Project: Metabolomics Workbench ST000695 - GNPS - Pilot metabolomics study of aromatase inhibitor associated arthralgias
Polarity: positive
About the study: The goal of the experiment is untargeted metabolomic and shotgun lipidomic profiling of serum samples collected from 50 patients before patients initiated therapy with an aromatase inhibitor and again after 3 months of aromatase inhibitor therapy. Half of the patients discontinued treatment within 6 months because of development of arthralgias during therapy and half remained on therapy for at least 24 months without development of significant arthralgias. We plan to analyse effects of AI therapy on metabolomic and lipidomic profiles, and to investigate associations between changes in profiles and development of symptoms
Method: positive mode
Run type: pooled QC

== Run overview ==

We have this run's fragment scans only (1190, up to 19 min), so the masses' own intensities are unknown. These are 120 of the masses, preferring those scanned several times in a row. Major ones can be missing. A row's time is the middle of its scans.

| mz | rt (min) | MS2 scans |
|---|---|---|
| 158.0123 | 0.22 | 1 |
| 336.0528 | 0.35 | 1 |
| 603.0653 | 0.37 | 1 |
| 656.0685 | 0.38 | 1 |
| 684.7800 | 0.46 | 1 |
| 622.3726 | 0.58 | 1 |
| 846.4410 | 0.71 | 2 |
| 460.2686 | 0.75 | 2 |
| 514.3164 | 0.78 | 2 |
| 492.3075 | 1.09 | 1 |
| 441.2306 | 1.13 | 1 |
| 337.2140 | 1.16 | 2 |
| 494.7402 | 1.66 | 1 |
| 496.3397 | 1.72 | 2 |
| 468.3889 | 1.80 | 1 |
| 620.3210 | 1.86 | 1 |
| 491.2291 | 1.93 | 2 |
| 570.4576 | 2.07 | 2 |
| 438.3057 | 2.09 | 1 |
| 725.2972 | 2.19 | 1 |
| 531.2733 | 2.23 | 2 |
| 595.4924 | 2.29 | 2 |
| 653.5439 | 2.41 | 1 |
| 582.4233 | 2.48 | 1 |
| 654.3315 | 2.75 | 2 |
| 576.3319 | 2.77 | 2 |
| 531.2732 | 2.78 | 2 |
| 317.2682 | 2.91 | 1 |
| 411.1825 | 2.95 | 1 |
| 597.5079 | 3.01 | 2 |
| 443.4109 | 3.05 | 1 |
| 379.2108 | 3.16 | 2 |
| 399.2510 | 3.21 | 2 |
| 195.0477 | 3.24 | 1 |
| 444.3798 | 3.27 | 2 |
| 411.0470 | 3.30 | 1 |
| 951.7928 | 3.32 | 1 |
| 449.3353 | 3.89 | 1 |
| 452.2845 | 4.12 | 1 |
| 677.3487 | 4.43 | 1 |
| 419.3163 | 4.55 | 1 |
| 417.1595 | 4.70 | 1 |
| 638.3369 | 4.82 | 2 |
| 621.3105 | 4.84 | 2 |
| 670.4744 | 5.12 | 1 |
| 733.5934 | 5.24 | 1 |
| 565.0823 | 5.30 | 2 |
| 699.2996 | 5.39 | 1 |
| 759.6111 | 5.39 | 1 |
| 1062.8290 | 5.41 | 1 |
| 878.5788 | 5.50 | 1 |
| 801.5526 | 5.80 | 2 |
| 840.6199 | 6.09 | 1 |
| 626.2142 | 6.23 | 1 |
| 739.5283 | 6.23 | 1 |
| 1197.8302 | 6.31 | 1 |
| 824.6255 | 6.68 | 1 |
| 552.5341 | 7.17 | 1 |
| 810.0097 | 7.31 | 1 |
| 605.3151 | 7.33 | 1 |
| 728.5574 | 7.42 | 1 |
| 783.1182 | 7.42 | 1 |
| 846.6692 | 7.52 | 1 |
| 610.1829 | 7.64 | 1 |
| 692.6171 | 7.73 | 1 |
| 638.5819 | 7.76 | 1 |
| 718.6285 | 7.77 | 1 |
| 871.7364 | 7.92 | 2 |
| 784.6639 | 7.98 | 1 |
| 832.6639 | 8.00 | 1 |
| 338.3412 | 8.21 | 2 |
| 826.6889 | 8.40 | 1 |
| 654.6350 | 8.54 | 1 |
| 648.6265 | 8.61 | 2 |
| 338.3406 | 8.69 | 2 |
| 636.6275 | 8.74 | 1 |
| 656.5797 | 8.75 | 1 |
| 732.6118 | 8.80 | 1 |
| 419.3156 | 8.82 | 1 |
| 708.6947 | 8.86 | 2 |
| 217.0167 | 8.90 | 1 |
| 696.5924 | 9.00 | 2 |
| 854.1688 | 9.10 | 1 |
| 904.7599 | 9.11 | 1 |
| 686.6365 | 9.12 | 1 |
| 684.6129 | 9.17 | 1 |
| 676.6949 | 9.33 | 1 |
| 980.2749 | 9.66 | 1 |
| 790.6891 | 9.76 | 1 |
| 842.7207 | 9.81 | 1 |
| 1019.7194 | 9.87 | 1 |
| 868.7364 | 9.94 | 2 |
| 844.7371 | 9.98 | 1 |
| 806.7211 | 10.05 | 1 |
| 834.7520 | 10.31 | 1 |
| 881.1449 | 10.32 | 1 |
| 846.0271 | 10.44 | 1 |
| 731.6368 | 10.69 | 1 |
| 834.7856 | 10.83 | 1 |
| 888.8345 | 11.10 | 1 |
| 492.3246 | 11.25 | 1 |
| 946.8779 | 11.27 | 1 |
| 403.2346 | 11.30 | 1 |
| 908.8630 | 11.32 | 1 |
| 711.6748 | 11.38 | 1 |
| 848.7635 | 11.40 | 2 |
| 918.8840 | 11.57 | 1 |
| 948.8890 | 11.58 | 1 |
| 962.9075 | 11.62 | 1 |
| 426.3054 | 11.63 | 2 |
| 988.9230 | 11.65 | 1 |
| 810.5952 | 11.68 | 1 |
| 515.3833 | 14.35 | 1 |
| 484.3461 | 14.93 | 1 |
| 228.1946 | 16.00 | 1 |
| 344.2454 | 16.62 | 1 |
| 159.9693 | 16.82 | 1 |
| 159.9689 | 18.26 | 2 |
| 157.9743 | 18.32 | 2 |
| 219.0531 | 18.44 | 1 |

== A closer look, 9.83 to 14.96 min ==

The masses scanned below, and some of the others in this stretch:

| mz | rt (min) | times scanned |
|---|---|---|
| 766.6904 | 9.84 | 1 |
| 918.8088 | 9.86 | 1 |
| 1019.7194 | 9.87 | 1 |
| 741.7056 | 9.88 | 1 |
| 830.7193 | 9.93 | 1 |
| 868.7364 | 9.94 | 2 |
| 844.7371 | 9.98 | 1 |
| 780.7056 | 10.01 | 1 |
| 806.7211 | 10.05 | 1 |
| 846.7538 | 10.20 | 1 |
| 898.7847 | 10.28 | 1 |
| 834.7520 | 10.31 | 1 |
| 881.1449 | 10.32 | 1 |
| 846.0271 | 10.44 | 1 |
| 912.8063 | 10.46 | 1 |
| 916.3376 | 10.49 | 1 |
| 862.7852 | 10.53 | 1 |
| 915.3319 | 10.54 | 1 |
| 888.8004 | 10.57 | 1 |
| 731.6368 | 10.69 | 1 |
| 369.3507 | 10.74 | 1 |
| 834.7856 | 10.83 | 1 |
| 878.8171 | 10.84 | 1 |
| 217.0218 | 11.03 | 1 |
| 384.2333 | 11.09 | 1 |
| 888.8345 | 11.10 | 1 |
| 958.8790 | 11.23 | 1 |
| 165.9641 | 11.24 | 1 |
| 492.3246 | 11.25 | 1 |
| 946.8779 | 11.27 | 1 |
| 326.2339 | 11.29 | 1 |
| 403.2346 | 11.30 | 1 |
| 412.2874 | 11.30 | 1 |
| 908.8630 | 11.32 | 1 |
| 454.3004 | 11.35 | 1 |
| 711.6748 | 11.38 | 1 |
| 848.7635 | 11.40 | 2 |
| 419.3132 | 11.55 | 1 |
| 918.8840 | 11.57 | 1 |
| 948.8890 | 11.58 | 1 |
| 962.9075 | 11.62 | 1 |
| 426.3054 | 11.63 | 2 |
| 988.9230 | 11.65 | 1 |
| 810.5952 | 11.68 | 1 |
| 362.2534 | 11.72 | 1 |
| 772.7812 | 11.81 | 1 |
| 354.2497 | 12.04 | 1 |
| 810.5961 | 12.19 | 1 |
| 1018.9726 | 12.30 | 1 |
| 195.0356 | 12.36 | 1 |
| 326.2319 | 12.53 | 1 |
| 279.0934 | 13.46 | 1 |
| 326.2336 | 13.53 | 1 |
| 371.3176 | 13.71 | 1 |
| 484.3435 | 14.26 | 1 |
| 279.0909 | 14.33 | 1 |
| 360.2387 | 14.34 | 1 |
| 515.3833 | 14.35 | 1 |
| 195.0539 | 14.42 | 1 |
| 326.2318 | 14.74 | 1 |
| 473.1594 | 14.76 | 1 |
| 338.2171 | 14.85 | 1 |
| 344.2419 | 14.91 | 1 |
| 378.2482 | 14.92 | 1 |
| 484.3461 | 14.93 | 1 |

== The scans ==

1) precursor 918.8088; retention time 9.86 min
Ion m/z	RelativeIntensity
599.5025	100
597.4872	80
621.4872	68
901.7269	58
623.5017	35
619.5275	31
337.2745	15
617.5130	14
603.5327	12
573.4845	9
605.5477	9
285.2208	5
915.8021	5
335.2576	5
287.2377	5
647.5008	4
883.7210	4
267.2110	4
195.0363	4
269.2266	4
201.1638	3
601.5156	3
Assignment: Best ion formula, uncertain: C57H108NO7+. Some main peaks are unassigned, so the spectrum may be mixed.

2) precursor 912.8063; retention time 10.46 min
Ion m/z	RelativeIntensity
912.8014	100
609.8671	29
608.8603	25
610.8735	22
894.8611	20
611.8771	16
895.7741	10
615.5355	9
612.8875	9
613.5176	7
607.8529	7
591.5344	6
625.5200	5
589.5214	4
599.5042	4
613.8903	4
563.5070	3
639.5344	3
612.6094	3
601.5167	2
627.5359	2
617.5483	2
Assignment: Best ion formula, uncertain: C58H106NO6+. This scan alone may not settle the call.

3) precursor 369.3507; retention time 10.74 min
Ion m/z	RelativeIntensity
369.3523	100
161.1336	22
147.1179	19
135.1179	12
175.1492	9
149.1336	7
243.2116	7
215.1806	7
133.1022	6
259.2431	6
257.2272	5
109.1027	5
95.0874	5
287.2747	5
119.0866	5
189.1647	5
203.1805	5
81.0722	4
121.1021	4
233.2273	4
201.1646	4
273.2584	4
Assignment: [M+H-H2O]+ of C27H46O; best candidate, uncertain: Cholesterol, CC(C)CCCC(C)C1CCC2C3CC=C4CC(O)CCC4(C)C3CCC12C. (p = 0.61). Class: Steroids and steroid derivatives.
Peak assignments:
369.3523 C27H45+ precursor
287.2747 C21H35+
273.2584 C20H33+
259.2431 C19H31+
257.2272 C19H29+
243.2116 C18H27+
233.2273 C17H29+
215.1806 C16H23+
203.1805 C15H23+
201.1646 C15H21+
189.1647 C14H21+
175.1492 C13H19+
147.1179 C11H15+
135.1179 C10H15+
133.1022 C10H13+
121.1021 C9H13+
Possible structures for C27H46O [M+H-H2O]+ (probability):
Cholesterol, CC(C)CCCC(C)C1CCC2C3CC=C4CC(O)CCC4(C)C3CCC12C (0.61)
none of these (0.39)

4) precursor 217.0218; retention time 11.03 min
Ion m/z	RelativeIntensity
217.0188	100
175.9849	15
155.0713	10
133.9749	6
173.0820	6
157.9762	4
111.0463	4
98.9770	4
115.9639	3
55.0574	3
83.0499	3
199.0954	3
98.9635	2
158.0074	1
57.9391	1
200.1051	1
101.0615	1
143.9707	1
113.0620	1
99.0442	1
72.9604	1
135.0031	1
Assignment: No annotation.

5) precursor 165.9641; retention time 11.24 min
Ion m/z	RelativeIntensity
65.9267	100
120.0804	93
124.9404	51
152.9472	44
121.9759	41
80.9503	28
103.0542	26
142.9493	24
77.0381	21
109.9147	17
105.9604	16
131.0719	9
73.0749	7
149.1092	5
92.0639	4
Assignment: Likely inorganic or metal-containing ion. (p = 0.80)

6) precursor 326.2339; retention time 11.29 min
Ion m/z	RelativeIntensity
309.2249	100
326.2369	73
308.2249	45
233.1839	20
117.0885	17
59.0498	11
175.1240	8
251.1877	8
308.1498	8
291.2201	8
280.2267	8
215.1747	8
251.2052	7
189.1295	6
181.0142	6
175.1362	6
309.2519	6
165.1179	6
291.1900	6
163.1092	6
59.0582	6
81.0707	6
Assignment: Neutral losses: H2O to 308.2249. Low-mass fragments fit 81.0707 C6H9+, 59.0498 C3H7O+.

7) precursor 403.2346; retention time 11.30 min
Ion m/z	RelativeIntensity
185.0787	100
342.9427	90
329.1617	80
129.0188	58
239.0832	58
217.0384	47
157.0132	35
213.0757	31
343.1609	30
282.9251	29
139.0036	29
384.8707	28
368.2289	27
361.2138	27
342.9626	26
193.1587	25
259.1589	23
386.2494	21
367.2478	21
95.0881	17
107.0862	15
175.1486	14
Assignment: Best ion formula, uncertain: C24H32N2NaO2+.

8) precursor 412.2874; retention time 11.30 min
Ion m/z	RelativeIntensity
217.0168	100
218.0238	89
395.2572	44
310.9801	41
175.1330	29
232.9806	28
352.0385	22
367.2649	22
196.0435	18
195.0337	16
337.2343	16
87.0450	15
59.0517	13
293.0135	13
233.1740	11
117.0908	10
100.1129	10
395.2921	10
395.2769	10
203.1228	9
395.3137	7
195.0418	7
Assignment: Low-mass fragments fit 100.1129 C6H14N+, 87.0450 C4H7O2+.

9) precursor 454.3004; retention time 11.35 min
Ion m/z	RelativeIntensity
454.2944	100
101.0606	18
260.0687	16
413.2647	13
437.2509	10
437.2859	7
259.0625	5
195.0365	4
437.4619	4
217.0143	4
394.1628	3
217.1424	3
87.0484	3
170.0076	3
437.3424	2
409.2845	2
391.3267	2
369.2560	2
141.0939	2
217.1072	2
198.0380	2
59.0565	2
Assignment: Low-mass fragments fit 170.0076 C6H4NO5+, 101.0606 C5H9O2+.

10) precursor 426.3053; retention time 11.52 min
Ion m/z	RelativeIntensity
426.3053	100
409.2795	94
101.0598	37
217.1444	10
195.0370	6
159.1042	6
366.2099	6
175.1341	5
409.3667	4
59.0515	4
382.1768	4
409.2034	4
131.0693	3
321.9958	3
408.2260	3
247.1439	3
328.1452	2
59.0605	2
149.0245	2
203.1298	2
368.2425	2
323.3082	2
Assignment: Best ion formula, uncertain: C20H44NO8+. (p = 0.57).
Peak assignments:
426.3053 C20H44NO8+ precursor
409.2795 C20H41O8+
217.1444 C11H21O4+
101.0598 C5H9O2+
Possible structures for C20H40O8 [M+NH4]+ (probability):
CC(=O)OCC(C)OCC(C)OCC(C)OCC(C)OCC(C)OCC(C)O (in silico) (0.11)
none of these (0.89)

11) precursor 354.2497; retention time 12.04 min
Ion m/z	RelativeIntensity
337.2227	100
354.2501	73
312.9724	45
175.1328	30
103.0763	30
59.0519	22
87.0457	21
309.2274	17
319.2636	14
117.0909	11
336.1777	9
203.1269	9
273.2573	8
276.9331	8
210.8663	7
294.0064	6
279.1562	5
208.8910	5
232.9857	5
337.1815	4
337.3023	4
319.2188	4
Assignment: Neutral losses: NH3 to 337.2227. Low-mass fragments fit 103.0763 C5H11O2+.

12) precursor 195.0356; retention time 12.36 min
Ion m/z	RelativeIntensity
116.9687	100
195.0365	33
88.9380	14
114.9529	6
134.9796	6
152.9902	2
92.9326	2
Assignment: Likely inorganic or metal-containing ion. (p = 0.80)

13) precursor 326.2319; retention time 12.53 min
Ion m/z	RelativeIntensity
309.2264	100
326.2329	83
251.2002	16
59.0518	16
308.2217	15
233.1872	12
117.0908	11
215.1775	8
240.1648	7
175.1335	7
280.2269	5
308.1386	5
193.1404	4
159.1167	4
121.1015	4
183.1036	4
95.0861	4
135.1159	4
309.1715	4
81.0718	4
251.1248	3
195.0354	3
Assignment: Neutral losses: H2O to 308.2217, C2H5NO2 to 251.2002.

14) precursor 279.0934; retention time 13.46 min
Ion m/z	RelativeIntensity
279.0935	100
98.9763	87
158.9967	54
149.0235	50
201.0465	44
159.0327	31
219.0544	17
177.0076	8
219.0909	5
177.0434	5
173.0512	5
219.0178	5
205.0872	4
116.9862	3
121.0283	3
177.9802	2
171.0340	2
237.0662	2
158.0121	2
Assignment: Composition C18H16OP+; not identified further. Some main peaks are unassigned, so the spectrum may be mixed.

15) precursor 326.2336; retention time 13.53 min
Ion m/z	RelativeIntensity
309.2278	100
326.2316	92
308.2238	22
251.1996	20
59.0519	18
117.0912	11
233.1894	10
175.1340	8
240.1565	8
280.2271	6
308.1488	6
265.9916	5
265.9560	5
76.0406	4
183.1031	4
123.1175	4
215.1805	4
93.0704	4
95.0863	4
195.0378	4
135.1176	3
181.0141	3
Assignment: Composition C18H32NO4+; not identified further.

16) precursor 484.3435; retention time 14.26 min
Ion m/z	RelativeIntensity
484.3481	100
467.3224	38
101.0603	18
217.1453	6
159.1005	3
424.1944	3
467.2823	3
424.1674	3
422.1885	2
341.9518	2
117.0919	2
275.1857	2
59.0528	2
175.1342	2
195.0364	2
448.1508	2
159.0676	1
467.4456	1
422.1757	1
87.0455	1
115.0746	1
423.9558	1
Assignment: Low-mass fragments fit 117.0919 C6H13O2+, 101.0603 C5H9O2+.

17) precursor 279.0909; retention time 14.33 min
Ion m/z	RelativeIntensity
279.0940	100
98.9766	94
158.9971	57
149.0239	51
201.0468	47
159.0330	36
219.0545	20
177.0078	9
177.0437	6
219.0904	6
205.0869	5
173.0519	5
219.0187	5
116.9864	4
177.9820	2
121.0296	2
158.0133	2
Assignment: Likely metal adduct ion. (p = 0.56)

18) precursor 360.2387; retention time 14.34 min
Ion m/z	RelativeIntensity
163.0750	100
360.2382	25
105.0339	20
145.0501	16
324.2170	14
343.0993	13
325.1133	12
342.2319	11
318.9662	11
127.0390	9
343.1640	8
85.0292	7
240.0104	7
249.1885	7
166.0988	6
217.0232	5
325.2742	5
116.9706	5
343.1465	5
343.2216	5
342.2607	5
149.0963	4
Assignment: Neutral losses: 2 H2O to 324.2170. Formula candidates: C18H34NO6+, score 0.72. The first would be C18H33NO6 as [M+H]+. If C18H34NO6+: fragments: 324.2170 C18H30NO4+, 163.0750 C10H11O2+, 145.0501 C6H9O4+, 127.0390 C6H7O3+, 105.0339 C7H5O+, 85.0292 C4H5O2+.

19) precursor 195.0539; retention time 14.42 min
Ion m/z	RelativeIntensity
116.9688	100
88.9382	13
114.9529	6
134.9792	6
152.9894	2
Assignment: Likely inorganic or metal-containing ion. (p = 0.80)

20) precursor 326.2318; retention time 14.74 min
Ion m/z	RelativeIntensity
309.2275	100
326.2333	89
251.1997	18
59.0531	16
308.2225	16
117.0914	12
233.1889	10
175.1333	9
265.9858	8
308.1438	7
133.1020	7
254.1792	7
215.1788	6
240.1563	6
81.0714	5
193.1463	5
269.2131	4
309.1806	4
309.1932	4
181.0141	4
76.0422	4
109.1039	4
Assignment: Neutral losses: H2O to 308.2225, C2H5NO2 to 251.1997. Low-mass fragments fit 133.1020 C10H13+, 117.0914 C6H13O2+.

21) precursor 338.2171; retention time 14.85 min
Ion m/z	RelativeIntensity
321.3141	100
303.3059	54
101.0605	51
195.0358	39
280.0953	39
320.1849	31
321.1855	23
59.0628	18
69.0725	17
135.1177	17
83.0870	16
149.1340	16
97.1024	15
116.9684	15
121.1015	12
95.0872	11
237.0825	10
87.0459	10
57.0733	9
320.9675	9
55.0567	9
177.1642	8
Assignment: Low-mass fragments fit 135.1177 C10H15+, 121.1015 C9H13+, 101.0605 C5H9O2+.

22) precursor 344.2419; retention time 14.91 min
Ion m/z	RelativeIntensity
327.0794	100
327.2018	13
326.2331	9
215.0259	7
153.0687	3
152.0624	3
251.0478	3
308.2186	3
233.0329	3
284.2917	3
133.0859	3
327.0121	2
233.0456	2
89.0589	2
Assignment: Best ion formula, uncertain: C18H34NO5+. This spectrum alone may not be enough to confirm it. Some main peaks are unassigned, so the spectrum may be mixed.

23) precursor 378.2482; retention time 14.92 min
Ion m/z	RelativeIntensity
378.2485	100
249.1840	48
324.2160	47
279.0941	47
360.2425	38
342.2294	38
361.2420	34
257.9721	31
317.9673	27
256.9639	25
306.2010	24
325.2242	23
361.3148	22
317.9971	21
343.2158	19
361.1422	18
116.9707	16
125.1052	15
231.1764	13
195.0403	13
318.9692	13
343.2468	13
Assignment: Neutral losses: 2 H2O to 342.2294, 3 H2O to 324.2160.

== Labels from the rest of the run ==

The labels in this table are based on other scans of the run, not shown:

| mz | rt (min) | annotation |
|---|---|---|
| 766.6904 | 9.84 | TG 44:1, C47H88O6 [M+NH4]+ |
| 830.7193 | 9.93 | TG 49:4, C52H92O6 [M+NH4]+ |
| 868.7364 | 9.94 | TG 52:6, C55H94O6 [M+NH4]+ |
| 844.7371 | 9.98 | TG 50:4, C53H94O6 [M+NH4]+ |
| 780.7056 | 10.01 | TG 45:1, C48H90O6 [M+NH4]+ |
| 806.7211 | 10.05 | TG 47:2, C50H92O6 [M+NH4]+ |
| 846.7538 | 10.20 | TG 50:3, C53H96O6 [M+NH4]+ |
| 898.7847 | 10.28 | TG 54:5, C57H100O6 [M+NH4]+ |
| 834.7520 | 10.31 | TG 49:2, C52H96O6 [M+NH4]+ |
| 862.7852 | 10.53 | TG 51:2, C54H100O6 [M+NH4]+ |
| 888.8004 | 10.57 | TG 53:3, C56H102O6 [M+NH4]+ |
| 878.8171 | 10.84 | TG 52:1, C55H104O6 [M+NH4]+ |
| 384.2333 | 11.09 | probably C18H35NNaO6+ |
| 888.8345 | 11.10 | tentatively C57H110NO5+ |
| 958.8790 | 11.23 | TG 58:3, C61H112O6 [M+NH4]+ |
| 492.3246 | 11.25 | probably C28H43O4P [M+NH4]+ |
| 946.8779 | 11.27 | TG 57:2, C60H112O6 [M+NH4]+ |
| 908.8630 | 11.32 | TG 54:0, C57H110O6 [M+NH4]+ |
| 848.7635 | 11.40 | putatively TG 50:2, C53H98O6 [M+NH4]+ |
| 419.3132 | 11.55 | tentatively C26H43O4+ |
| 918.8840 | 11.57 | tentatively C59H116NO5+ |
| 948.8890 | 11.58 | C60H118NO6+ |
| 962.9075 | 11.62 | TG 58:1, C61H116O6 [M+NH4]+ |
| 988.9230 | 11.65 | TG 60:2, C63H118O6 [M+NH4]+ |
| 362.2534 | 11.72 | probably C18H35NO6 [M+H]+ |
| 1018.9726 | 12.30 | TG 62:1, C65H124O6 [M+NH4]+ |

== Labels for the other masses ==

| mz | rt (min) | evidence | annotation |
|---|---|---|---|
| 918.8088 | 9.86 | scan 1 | tentatively C57H108NO7+ (the spectrum may be mixed) |
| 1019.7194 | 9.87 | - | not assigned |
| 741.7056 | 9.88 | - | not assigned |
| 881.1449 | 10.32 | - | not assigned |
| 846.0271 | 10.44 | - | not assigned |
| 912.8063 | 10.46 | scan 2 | tentatively C58H106NO6+ |
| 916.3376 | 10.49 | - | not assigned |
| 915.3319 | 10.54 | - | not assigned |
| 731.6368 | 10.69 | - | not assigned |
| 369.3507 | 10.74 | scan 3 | tentatively Cholesterol, C27H46O [M+H-H2O]+ |
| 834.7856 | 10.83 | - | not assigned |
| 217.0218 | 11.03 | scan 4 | not assigned |
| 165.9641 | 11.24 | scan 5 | probably an inorganic or metal-containing ion |
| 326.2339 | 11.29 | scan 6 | not assigned |
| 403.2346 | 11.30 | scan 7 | tentatively C24H32N2NaO2+ |
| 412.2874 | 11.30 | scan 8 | not assigned |
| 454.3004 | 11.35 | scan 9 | not assigned |
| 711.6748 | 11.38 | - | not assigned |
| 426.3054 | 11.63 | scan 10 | tentatively C20H44NO8+ |
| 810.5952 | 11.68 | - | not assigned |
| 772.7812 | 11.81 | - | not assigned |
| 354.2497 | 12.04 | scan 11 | not assigned |
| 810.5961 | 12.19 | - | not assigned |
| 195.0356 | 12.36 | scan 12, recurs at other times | probably an inorganic or metal-containing ion (perhaps background, or a peak's tail) |
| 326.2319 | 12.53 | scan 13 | not assigned |
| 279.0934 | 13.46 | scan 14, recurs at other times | probably C18H16OP+ (the spectrum may be mixed) (perhaps background, or a peak's tail) |
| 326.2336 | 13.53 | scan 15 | probably C18H32NO4+ |
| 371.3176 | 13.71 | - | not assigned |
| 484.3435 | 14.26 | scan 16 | not assigned |
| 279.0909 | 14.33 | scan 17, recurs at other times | probably a metal adduct ion (perhaps background, or a peak's tail) |
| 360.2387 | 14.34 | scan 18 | not assigned |
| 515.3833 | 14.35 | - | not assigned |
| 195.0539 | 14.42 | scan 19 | probably an inorganic or metal-containing ion |
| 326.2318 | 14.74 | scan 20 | not assigned |
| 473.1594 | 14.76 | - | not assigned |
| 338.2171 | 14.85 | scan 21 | not assigned |
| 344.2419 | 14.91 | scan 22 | tentatively C18H34NO5+ (the spectrum may be mixed) |
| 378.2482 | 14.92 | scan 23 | not assigned |
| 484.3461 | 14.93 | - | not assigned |